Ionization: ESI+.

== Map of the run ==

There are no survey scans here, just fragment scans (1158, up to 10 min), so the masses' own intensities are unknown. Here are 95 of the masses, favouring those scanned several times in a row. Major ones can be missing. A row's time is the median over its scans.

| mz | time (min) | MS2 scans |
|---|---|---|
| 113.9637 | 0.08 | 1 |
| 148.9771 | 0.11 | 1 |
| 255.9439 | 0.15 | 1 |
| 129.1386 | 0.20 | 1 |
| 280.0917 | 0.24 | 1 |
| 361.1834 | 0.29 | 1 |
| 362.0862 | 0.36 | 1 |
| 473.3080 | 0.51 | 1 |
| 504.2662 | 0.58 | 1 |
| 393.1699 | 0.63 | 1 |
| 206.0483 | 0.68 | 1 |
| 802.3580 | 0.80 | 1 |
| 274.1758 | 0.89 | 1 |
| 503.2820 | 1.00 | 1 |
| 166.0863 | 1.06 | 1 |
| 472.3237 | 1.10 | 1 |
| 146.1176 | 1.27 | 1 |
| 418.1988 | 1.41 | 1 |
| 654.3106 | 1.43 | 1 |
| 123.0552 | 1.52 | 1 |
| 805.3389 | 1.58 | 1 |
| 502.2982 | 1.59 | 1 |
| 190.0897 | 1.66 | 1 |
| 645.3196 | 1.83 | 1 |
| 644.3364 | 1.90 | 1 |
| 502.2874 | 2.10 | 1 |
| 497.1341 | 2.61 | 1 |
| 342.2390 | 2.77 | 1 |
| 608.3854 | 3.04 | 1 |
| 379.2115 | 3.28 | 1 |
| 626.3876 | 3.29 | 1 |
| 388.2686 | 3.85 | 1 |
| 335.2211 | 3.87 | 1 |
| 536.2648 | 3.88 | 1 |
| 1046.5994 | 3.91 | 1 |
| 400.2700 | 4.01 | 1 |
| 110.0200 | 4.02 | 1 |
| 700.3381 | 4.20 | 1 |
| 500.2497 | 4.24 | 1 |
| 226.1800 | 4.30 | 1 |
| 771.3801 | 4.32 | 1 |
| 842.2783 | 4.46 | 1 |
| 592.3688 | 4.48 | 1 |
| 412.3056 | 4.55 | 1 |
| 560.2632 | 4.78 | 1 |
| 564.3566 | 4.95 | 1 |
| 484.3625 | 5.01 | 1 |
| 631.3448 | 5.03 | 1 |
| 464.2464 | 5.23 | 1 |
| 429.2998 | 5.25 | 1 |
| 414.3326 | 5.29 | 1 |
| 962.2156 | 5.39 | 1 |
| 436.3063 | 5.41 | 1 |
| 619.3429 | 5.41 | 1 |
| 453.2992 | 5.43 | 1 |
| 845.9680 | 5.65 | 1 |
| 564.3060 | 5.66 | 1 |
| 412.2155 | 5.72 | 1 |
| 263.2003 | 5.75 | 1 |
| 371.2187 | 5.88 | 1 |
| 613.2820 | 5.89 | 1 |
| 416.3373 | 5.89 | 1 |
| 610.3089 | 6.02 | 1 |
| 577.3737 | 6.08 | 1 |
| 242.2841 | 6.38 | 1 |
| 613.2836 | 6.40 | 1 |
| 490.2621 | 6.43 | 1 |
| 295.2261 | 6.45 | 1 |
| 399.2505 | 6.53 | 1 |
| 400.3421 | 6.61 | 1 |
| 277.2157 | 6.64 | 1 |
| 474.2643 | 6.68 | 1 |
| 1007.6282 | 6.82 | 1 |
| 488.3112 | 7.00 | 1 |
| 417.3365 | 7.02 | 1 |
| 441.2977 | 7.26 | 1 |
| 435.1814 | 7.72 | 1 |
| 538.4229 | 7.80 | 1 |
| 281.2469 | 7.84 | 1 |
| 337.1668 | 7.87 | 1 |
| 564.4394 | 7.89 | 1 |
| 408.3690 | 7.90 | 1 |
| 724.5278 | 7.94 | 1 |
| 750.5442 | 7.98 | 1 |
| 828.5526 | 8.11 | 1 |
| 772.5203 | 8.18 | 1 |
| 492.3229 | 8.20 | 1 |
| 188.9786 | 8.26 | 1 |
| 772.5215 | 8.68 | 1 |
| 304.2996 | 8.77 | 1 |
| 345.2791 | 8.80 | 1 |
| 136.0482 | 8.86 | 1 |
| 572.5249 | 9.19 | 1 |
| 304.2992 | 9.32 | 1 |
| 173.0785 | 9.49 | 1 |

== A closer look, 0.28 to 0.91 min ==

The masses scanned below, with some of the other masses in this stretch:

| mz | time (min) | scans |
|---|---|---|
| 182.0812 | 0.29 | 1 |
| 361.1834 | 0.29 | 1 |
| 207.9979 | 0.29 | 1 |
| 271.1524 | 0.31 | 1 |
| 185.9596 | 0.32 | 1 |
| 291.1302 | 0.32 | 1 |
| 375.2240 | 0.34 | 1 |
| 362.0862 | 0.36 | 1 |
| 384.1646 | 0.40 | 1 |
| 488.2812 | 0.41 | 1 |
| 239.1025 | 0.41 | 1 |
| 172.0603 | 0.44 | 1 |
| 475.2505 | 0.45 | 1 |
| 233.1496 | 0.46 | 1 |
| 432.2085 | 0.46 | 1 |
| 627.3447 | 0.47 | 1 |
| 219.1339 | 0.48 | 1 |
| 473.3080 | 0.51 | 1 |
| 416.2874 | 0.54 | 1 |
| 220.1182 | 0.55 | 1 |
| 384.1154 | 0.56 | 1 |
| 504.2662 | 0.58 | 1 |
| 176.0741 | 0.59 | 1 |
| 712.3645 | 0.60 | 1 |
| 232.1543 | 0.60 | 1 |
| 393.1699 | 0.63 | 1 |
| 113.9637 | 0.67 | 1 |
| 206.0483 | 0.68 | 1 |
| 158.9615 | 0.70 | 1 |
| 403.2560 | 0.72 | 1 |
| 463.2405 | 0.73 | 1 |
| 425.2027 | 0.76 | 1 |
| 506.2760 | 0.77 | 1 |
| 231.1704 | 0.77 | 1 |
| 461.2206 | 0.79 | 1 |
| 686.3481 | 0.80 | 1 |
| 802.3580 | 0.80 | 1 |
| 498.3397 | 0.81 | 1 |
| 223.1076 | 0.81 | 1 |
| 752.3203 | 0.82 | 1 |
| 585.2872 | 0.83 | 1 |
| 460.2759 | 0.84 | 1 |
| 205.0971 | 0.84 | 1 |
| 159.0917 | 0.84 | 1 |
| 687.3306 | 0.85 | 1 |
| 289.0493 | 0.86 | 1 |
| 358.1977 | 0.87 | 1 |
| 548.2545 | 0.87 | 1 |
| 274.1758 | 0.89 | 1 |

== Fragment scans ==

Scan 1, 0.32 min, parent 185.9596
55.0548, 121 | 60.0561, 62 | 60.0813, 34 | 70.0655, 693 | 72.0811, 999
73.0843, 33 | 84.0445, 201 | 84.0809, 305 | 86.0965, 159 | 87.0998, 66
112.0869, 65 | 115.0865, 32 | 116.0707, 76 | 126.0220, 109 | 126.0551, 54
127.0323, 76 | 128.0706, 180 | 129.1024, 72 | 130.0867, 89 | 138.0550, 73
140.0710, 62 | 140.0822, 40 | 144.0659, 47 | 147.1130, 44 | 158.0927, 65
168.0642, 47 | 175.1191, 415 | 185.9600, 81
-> No formula scored well. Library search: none.

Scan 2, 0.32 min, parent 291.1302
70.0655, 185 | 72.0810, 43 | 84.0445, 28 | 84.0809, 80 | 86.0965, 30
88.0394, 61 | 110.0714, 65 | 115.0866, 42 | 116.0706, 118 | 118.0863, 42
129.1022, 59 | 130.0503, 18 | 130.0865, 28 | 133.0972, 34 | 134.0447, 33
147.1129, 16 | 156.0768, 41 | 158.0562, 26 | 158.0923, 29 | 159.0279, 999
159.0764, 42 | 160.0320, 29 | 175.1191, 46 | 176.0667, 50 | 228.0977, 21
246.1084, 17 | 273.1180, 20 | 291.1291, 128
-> Likely Argininosuccinic acid, N=C(NCCCC(N)C(=O)O)NC(CC(=O)O)C(=O)O (C10H18N4O6, [M+H]+). Confidence 0.83. Class: Carboxylic acids and derivatives.
Possible structures for C10H18N4O6 [M+H]+ (probability): Argininosuccinic acid, N=C(NCCCC(N)C(=O)O)NC(CC(=O)O)C(=O)O, p=86%; none of these, p=14%
Assigned peaks: 70.0655 C4H8N+; 72.0810 C4H10N+; 84.0809 C5H10N+; 88.0394 C3H6NO2+; 110.0714 C5H8N3+; 115.0866 C5H11N2O+; 116.0706 C5H10NO2+ from *CCCC(N)C(=O)O; 118.0863 C5H12NO2+ from *CCCC(N)C(=O)O; 129.1022 C6H13N2O+; 156.0768 C6H10N3O2+; 159.0764 C6H11N2O3+; 175.1191 C6H15N4O2+ from *NC(=N)NCCCC(N)C(=O)O; 176.0667 C5H10N3O4+ from *NC(=N)NC(CC(=O)O)C(=O)O; 291.1291 precursor

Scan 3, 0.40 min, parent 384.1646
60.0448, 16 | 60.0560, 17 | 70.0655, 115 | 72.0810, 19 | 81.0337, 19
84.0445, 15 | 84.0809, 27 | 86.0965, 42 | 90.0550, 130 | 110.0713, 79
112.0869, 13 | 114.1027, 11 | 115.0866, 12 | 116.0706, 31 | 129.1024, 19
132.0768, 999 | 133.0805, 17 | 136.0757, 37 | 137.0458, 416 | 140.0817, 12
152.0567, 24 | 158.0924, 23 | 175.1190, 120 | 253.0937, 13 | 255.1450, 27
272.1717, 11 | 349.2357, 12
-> Low-mass fragments fit 137.0458 C5H5N4O+, 110.0713 C5H8N3+, 90.0550 C3H8NO2+, 70.0655 C4H8N+. No formula scored well. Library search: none.

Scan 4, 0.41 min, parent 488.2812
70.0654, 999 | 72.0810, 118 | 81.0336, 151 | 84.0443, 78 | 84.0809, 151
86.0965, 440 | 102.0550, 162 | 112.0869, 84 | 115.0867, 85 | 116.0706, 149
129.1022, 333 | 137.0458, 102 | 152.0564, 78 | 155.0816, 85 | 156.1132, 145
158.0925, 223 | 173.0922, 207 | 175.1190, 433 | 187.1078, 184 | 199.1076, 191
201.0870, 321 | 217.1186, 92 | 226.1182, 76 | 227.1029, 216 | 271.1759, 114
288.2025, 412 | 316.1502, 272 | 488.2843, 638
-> Low-mass fragments fit 173.0922 C7H13N2O3+, 158.0925 C6H12N3O2+, 156.1132 C7H14N3O+, 155.0816 C7H11N2O2+, 137.0458 C5H5N4O+, 129.1022 C6H13N2O+, 116.0706 C5H10NO2+, 115.0867 C5H11N2O+, 112.0869 C5H10N3+, 102.0550 C4H8NO2+, 86.0965 C5H12N+, 84.0809 C5H10N+, 84.0443 C4H6NO+, 81.0336 C5H5O+, 72.0810 C4H10N+, 70.0654 C4H8N+. No formula scored well. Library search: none.

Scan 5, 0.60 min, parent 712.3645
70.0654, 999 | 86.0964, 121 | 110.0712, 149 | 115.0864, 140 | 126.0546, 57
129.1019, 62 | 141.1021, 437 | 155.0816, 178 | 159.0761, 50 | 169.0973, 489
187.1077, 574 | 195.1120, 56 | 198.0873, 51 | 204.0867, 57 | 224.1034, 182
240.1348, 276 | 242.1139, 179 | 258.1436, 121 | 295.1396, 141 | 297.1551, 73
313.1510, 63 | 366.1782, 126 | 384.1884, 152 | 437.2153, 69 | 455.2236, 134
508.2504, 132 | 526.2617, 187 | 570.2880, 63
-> Low-mass fragments fit 169.0973 C8H13N2O2+, 159.0761 C6H11N2O3+, 155.0816 C7H11N2O2+, 141.1021 C7H13N2O+, 115.0864 C5H11N2O+, 110.0712 C5H8N3+, 86.0964 C5H12N+, 70.0654 C4H8N+. No formula scored well. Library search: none.

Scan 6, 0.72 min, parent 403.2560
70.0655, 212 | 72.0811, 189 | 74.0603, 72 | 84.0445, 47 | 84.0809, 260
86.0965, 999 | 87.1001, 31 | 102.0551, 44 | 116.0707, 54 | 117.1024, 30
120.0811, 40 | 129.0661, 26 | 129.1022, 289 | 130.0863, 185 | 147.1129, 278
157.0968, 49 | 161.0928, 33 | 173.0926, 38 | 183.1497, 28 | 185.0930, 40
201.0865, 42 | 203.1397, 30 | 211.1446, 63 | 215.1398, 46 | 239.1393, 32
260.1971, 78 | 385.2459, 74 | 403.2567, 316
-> Likely formula C18H34N4O6 ([M+H]+, ion C18H35N4O6+). Confidence 0.87. Class: Polypeptides.
Assigned peaks: 70.0655 C4H8N+; 72.0811 C4H10N+; 74.0603 C3H8NO+; 84.0445 C4H6NO+; 84.0809 C5H10N+; 86.0965 C5H12N+; 102.0551 C4H8NO2+; 116.0707 C5H10NO2+; 120.0811 C8H10N+; 129.1022 C6H13N2O+; 130.0863 C6H12NO2+; 147.1129 C6H15N2O2+; 157.0968 C7H13N2O2+; 185.0930 C8H13N2O3+; 201.0865 C8H13N2O4+; 211.1446 C11H19N2O2+; 215.1398 C10H19N2O3+; 260.1971 C12H26N3O3+; 385.2459 C18H33N4O5+ loss of H2O; 403.2567 precursor

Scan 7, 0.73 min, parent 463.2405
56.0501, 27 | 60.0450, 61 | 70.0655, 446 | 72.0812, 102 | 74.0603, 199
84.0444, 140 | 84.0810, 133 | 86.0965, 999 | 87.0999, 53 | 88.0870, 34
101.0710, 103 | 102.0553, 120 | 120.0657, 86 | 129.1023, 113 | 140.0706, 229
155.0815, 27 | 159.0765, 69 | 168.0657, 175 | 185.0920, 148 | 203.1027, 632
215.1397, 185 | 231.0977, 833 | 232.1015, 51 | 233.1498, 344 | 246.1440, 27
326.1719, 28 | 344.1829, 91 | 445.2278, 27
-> Likely formula C19H34N4O9 ([M+H]+, ion C19H35N4O9+). Confidence 0.94. Class: Polypeptides.
Possible structures for C19H34N4O9 [M+H]+ (probability): CC(C)CC(NC(=O)C(CCC(=O)O)NC(=O)C(N)C(C)O)C(=O)NC(C(=O)O)C(C)O (in silico), p=8%; CCC(C)C(NC(=O)C(CCC(=O)O)NC(=O)C(N)C(C)O)C(=O)NC(C(=O)O)C(C)O (in silico), p=4%; none of these, p=88%
Assigned peaks: 60.0450 C2H6NO+; 70.0655 C4H8N+; 72.0812 C4H10N+; 74.0603 C3H8NO+; 84.0444 C4H6NO+; 84.0810 C5H10N+; 86.0965 C5H12N+; 101.0710 C4H9N2O+; 102.0553 C4H8NO2+; 120.0657 C4H10NO3+; 129.1023 C6H13N2O+; 140.0706 C7H10NO2+; 159.0765 C6H11N2O3+; 168.0657 C8H10NO3+; 185.0920 C8H13N2O3+; 203.1027 C8H15N2O4+; 215.1397 C10H19N2O3+; 231.0977 C9H15N2O5+; 233.1498 C10H21N2O4+

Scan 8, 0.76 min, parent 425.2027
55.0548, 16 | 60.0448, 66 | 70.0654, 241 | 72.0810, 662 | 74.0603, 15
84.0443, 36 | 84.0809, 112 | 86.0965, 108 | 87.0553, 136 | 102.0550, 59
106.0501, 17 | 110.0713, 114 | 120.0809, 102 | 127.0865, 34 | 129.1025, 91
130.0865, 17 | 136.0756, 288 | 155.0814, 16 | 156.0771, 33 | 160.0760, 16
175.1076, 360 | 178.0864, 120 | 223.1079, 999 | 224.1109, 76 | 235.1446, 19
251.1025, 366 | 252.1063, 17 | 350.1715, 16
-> Likely formula C19H28N4O7 ([M+H]+, ion C19H29N4O7+). Confidence 0.99. Class: Polypeptides.
Possible structures for C19H28N4O7 [M+H]+ (probability): CC(C)C(NC(=O)C(Cc1ccc(O)cc1)NC(=O)C(N)CO)C(=O)NCC(=O)O (in silico), p=20%; none of these, p=80%
Assigned peaks: 60.0448 C2H6NO+; 70.0654 C4H8N+; 72.0810 C4H10N+; 84.0809 C5H10N+; 86.0965 C5H12N+; 87.0553 C3H7N2O+; 102.0550 C4H8NO2+; 110.0713 C5H8N3+; 120.0809 C8H10N+; 129.1025 C6H13N2O+; 136.0756 C8H10NO+; 175.1076 C7H15N2O3+; 178.0864 C10H12NO2+; 223.1079 C11H15N2O3+; 251.1025 C12H15N2O4+

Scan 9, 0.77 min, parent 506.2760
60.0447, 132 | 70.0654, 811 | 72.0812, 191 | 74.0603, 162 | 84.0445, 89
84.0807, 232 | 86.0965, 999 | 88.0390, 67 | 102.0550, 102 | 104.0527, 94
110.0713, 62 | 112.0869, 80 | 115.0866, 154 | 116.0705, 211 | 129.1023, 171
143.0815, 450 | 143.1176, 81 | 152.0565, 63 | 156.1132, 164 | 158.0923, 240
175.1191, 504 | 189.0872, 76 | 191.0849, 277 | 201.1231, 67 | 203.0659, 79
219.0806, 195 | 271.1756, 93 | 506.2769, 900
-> Low-mass fragments fit 158.0923 C6H12N3O2+, 156.1132 C7H14N3O+, 143.0815 C6H11N2O2+, 129.1023 C6H13N2O+, 116.0705 C5H10NO2+, 115.0866 C5H11N2O+, 112.0869 C5H10N3+, 110.0713 C5H8N3+, 102.0550 C4H8NO2+, 88.0390 C3H6NO2+, 86.0965 C5H12N+, 84.0807 C5H10N+, 84.0445 C4H6NO+, 74.0603 C3H8NO+, 72.0812 C4H10N+, 70.0654 C4H8N+, 60.0447 C2H6NO+. Candidate ion formulas, none certain: C28H36N5O4+, score 0.11. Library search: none.

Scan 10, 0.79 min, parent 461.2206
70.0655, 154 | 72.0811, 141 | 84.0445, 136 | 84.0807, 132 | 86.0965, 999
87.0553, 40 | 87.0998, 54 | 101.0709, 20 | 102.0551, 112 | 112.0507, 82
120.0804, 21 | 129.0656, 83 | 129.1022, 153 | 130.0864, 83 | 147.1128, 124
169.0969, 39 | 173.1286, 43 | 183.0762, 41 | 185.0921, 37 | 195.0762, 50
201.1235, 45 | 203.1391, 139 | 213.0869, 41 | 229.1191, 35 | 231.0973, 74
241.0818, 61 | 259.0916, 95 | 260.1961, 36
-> Low-mass fragments fit 147.1128 C6H15N2O2+, 130.0864 C6H12NO2+, 129.1022 C6H13N2O+, 129.0656 C5H9N2O2+, 112.0507 C4H6N3O+, 102.0551 C4H8NO2+, 86.0965 C5H12N+, 84.0807 C5H10N+, 84.0445 C4H6NO+, 72.0811 C4H10N+, 70.0655 C4H8N+. No formula scored well. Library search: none.

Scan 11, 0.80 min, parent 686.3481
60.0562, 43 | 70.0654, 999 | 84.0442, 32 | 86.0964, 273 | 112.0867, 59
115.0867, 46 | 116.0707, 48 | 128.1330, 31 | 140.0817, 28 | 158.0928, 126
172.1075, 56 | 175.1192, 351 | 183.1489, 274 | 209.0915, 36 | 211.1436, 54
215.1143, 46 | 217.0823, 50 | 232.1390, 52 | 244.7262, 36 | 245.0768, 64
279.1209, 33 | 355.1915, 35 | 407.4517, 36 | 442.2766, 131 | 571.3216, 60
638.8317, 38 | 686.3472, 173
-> Low-mass fragments fit 172.1075 C7H14N3O2+, 112.0867 C5H10N3+, 86.0964 C5H12N+, 70.0654 C4H8N+. No formula scored well. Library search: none.

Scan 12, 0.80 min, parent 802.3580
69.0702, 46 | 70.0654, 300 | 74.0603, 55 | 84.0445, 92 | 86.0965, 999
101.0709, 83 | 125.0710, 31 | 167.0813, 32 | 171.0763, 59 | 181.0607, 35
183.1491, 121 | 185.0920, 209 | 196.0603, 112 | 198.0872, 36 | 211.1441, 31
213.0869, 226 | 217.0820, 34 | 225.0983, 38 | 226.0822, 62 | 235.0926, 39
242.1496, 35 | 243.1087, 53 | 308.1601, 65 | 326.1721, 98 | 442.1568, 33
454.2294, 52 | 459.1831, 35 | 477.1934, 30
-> Likely formula C32H51N9O15 ([M+H]+, ion C32H52N9O15+). Confidence 0.76.
Possible structures for C32H51N9O15 [M+H]+ (probability): CCC(C)C(NC(=O)C1CCCN1C(=O)C(N)CC(=O)O)C(=O)NC(CCC(N)=O)C(=O)NC(CC(N)=O)C(=O)NC(C(=O)NC(CC(=O)O)C(=O)O)C(C)O (in silico), p=17%; none of these, p=83%
Assigned peaks: 69.0702 C5H9+; 70.0654 C4H8N+; 74.0603 C3H8NO+; 84.0445 C4H6NO+; 86.0965 C5H12N+; 101.0709 C4H9N2O+; 171.0763 C7H11N2O3+; 183.1491 C10H19N2O+; 185.0920 C8H13N2O3+; 196.0603 C9H10NO4+; 213.0869 C9H13N2O4+; 226.0822 C9H12N3O4+; 243.1087 C9H15N4O4+; 308.1601 C15H22N3O4+

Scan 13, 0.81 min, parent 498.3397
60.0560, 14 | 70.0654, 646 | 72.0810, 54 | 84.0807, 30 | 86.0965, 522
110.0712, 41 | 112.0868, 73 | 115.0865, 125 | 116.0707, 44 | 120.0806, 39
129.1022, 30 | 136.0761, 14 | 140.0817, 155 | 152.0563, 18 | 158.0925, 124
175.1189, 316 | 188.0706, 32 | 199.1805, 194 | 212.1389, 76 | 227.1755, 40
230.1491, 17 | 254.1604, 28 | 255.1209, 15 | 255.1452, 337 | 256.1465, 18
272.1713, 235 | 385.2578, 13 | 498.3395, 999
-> The ion is C23H44N7O5+. Confidence 1.00. Class: Polypeptides.
Assigned peaks: 70.0654 C4H8N+; 72.0810 C4H10N+; 84.0807 C5H10N+; 86.0965 C5H12N+; 110.0712 C5H8N3+; 112.0868 C5H10N3+; 115.0865 C5H11N2O+; 116.0707 C5H10NO2+; 120.0806 C8H10N+; 129.1022 C6H13N2O+; 140.0817 C6H10N3O+; 158.0925 C6H12N3O2+; 175.1189 C6H15N4O2+; 188.0706 C11H10NO2+; 199.1805 C11H23N2O+; 212.1389 C10H18N3O2+; 227.1755 C12H23N2O2+; 254.1604 C11H20N5O2+; 255.1452 C11H19N4O3+; 272.1713 C11H22N5O3+; 498.3395 precursor

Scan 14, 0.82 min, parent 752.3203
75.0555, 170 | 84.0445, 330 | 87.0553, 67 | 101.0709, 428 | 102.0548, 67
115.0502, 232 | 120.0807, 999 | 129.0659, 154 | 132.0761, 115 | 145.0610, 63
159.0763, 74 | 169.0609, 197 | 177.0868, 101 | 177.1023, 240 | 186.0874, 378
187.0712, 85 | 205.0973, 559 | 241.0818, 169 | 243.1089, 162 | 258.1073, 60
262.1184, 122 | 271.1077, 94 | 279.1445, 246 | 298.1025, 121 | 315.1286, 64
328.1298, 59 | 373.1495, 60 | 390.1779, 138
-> Tentative composition C31H46N9O13+. Confidence 0.59.
Assigned peaks: 75.0555 C2H7N2O+; 84.0445 C4H6NO+; 87.0553 C3H7N2O+; 101.0709 C4H9N2O+; 102.0548 C4H8NO2+; 115.0502 C4H7N2O2+; 120.0807 C8H10N+; 129.0659 C5H9N2O2+; 132.0761 C4H10N3O2+; 145.0610 C5H9N2O3+; 159.0763 C6H11N2O3+; 169.0609 C7H9N2O3+; 177.0868 C6H13N2O4+; 177.1023 C10H13N2O+; 186.0874 C7H12N3O3+; 187.0712 C7H11N2O4+; 205.0973 C11H13N2O2+; 241.0818 C10H13N2O5+; 243.1089 C9H15N4O4+; 262.1184 C13H16N3O3+; 271.1077 C15H15N2O3+; 298.1025 C12H16N3O6+

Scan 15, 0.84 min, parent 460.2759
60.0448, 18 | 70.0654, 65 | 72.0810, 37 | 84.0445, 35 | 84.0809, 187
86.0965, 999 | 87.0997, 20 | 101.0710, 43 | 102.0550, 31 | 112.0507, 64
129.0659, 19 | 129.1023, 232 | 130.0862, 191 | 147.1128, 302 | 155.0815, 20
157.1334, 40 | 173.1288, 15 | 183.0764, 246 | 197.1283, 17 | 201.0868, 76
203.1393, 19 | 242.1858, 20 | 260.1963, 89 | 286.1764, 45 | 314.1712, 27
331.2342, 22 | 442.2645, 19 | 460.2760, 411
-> Likely formula C20H37N5O7 ([M+H]+, ion C20H38N5O7+). A better scan would help confirm this. Confidence 0.82.
Assigned peaks: 70.0654 C4H8N+; 84.0809 C5H10N+; 86.0965 C5H12N+; 101.0710 C4H9N2O+; 112.0507 C4H6N3O+; 129.1023 C6H13N2O+; 130.0862 C6H12NO2+; 147.1128 C6H15N2O2+; 157.1334 C8H17N2O+; 183.0764 C8H11N2O3+; 201.0868 C8H13N2O4+; 260.1963 C12H26N3O3+; 286.1764 C13H24N3O4+; 460.2760 precursor

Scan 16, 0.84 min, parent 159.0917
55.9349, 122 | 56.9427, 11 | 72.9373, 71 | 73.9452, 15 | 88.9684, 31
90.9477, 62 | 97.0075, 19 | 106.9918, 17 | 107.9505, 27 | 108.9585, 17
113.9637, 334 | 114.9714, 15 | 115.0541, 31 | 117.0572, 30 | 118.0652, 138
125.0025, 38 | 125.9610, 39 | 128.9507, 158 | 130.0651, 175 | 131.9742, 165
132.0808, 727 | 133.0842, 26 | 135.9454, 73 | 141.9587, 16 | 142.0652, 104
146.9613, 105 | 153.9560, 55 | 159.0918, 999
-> The ion is C10H11N2+. Confidence 0.96.
Assigned peaks: 115.0541 C9H7+ loss of CH4N2; 118.0652 C8H8N+ loss of C2H3N; 130.0651 C9H8N+ loss of CH3N; 132.0808 C9H10N+ loss of HCN; 142.0652 C10H8N+ loss of NH3; 159.0918 precursor

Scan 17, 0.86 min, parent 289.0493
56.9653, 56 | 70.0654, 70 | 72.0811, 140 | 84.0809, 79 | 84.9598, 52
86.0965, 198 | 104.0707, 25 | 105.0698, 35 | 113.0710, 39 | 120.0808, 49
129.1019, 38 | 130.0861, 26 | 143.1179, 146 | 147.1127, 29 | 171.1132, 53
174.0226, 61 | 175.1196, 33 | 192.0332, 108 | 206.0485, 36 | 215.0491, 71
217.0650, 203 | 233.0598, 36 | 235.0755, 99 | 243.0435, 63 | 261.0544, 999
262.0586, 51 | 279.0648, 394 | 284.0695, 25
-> Mass differences fit CO to 261.0544. Low-mass fragments fit 86.0965 C5H12N+, 84.0809 C5H10N+, 72.0811 C4H10N+, 70.0654 C4H8N+. No formula scored well. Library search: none.

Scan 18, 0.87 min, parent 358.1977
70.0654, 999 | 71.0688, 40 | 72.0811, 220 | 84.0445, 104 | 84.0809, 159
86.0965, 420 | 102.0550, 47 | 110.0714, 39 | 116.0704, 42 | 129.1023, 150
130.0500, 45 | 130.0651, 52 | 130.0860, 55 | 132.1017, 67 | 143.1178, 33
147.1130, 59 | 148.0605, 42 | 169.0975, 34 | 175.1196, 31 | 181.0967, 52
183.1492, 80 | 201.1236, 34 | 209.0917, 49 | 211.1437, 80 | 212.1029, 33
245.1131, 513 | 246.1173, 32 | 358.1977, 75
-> [M+H]+ of C16H27N3O6; a weak lead is Ile-Pro-Glu, CCC(C)C(N)C(=O)N1CCCC1C(=O)NC(CCC(=O)O)C(=O)O or something close to it. A better scan would help confirm this. Confidence 0.52.
Possible structures for C16H27N3O6 [M+H]+ (probability): Ile-Pro-Glu, CCC(C)C(N)C(=O)N1CCCC1C(=O)NC(CCC(=O)O)C(=O)O, p=11%; Leu-Pro-Glu, CC(C)CC(N)C(=O)N1CCCC1C(=O)NC(CCC(=O)O)C(=O)O, p=8%; none of these, p=81%
Assigned peaks: 70.0654 C4H8N+; 72.0811 C4H10N+; 84.0445 C4H6NO+; 84.0809 C5H10N+; 86.0965 C5H12N+; 102.0550 C4H8NO2+; 116.0704 C5H10NO2+; 129.1023 C6H13N2O+; 130.0500 C5H8NO3+; 130.0651 C9H8N+; 130.0860 C6H12NO2+; 132.1017 C6H14NO2+; 147.1130 C6H15N2O2+; 148.0605 C5H10NO4+; 181.0967 C9H13N2O2+; 183.1492 C10H19N2O+; 209.0917 C10H13N2O3+; 211.1437 C11H19N2O2+; 245.1131 C10H17N2O5+; 358.1977 precursor

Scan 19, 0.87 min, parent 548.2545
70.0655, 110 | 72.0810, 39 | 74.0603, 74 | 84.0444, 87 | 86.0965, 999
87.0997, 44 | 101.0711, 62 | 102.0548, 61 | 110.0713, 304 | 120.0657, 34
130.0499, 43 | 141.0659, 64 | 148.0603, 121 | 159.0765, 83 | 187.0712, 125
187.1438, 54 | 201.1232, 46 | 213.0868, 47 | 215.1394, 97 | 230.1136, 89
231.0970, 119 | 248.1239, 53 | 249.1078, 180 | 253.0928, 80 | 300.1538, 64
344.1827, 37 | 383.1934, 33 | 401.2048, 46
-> Low-mass fragments fit 159.0765 C6H11N2O3+, 141.0659 C6H9N2O2+, 110.0713 C5H8N3+, 102.0548 C4H8NO2+, 101.0711 C4H9N2O+, 86.0965 C5H12N+, 84.0444 C4H6NO+, 74.0603 C3H8NO+, 70.0655 C4H8N+. No formula scored well. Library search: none.

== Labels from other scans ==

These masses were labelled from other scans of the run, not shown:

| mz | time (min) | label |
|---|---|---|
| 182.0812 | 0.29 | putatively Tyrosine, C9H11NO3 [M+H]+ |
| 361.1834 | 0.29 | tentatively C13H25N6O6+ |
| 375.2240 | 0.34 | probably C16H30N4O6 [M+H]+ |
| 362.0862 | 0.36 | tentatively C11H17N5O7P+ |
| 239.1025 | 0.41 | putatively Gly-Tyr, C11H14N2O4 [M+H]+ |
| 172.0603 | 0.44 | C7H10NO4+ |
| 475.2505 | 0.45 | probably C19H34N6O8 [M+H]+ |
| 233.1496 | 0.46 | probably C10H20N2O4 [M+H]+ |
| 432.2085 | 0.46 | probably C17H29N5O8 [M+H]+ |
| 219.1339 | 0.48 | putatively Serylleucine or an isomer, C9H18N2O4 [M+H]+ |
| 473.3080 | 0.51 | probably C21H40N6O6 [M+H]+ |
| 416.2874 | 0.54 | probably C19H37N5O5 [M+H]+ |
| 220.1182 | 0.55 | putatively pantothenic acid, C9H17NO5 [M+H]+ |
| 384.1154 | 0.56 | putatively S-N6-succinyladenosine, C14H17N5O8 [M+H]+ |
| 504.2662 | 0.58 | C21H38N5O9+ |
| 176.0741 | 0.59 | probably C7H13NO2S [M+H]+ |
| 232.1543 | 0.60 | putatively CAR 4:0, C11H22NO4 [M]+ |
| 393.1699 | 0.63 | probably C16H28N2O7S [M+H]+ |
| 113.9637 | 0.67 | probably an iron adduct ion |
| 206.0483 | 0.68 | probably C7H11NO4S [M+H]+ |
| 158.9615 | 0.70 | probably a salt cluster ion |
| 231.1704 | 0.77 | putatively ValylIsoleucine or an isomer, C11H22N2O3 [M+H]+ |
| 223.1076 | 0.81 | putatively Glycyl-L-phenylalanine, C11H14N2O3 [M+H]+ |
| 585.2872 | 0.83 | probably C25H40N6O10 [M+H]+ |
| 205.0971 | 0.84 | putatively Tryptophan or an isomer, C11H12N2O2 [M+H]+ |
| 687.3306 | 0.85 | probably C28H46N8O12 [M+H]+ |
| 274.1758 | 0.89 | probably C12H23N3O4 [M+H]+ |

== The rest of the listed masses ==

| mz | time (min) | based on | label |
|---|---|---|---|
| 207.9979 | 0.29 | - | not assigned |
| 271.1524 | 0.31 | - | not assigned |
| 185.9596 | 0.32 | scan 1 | not assigned |
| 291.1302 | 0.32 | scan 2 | likely Argininosuccinic acid, C10H18N4O6 [M+H]+ |
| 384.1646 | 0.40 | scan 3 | not assigned |
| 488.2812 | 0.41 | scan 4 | not assigned |
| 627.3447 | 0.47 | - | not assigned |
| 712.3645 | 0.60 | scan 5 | not assigned |
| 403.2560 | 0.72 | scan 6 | probably C18H34N4O6 [M+H]+ |
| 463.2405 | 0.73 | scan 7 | probably C19H34N4O9 [M+H]+ |
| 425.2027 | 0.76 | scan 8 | probably C19H28N4O7 [M+H]+ |
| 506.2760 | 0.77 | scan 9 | not assigned |
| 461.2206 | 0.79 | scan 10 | not assigned |
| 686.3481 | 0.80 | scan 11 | not assigned |
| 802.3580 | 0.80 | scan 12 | probably C32H51N9O15 [M+H]+ |
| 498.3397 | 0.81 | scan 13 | C23H44N7O5+ |
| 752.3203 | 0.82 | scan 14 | tentatively C31H46N9O13+ |
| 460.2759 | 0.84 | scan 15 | probably C20H37N5O7 [M+H]+ |
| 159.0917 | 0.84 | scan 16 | C10H11N2+ |
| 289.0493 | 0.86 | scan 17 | not assigned |
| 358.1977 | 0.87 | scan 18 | tentatively Ile-Pro-Glu or an isomer, C16H27N3O6 [M+H]+ |
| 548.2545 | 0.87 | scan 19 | not assigned |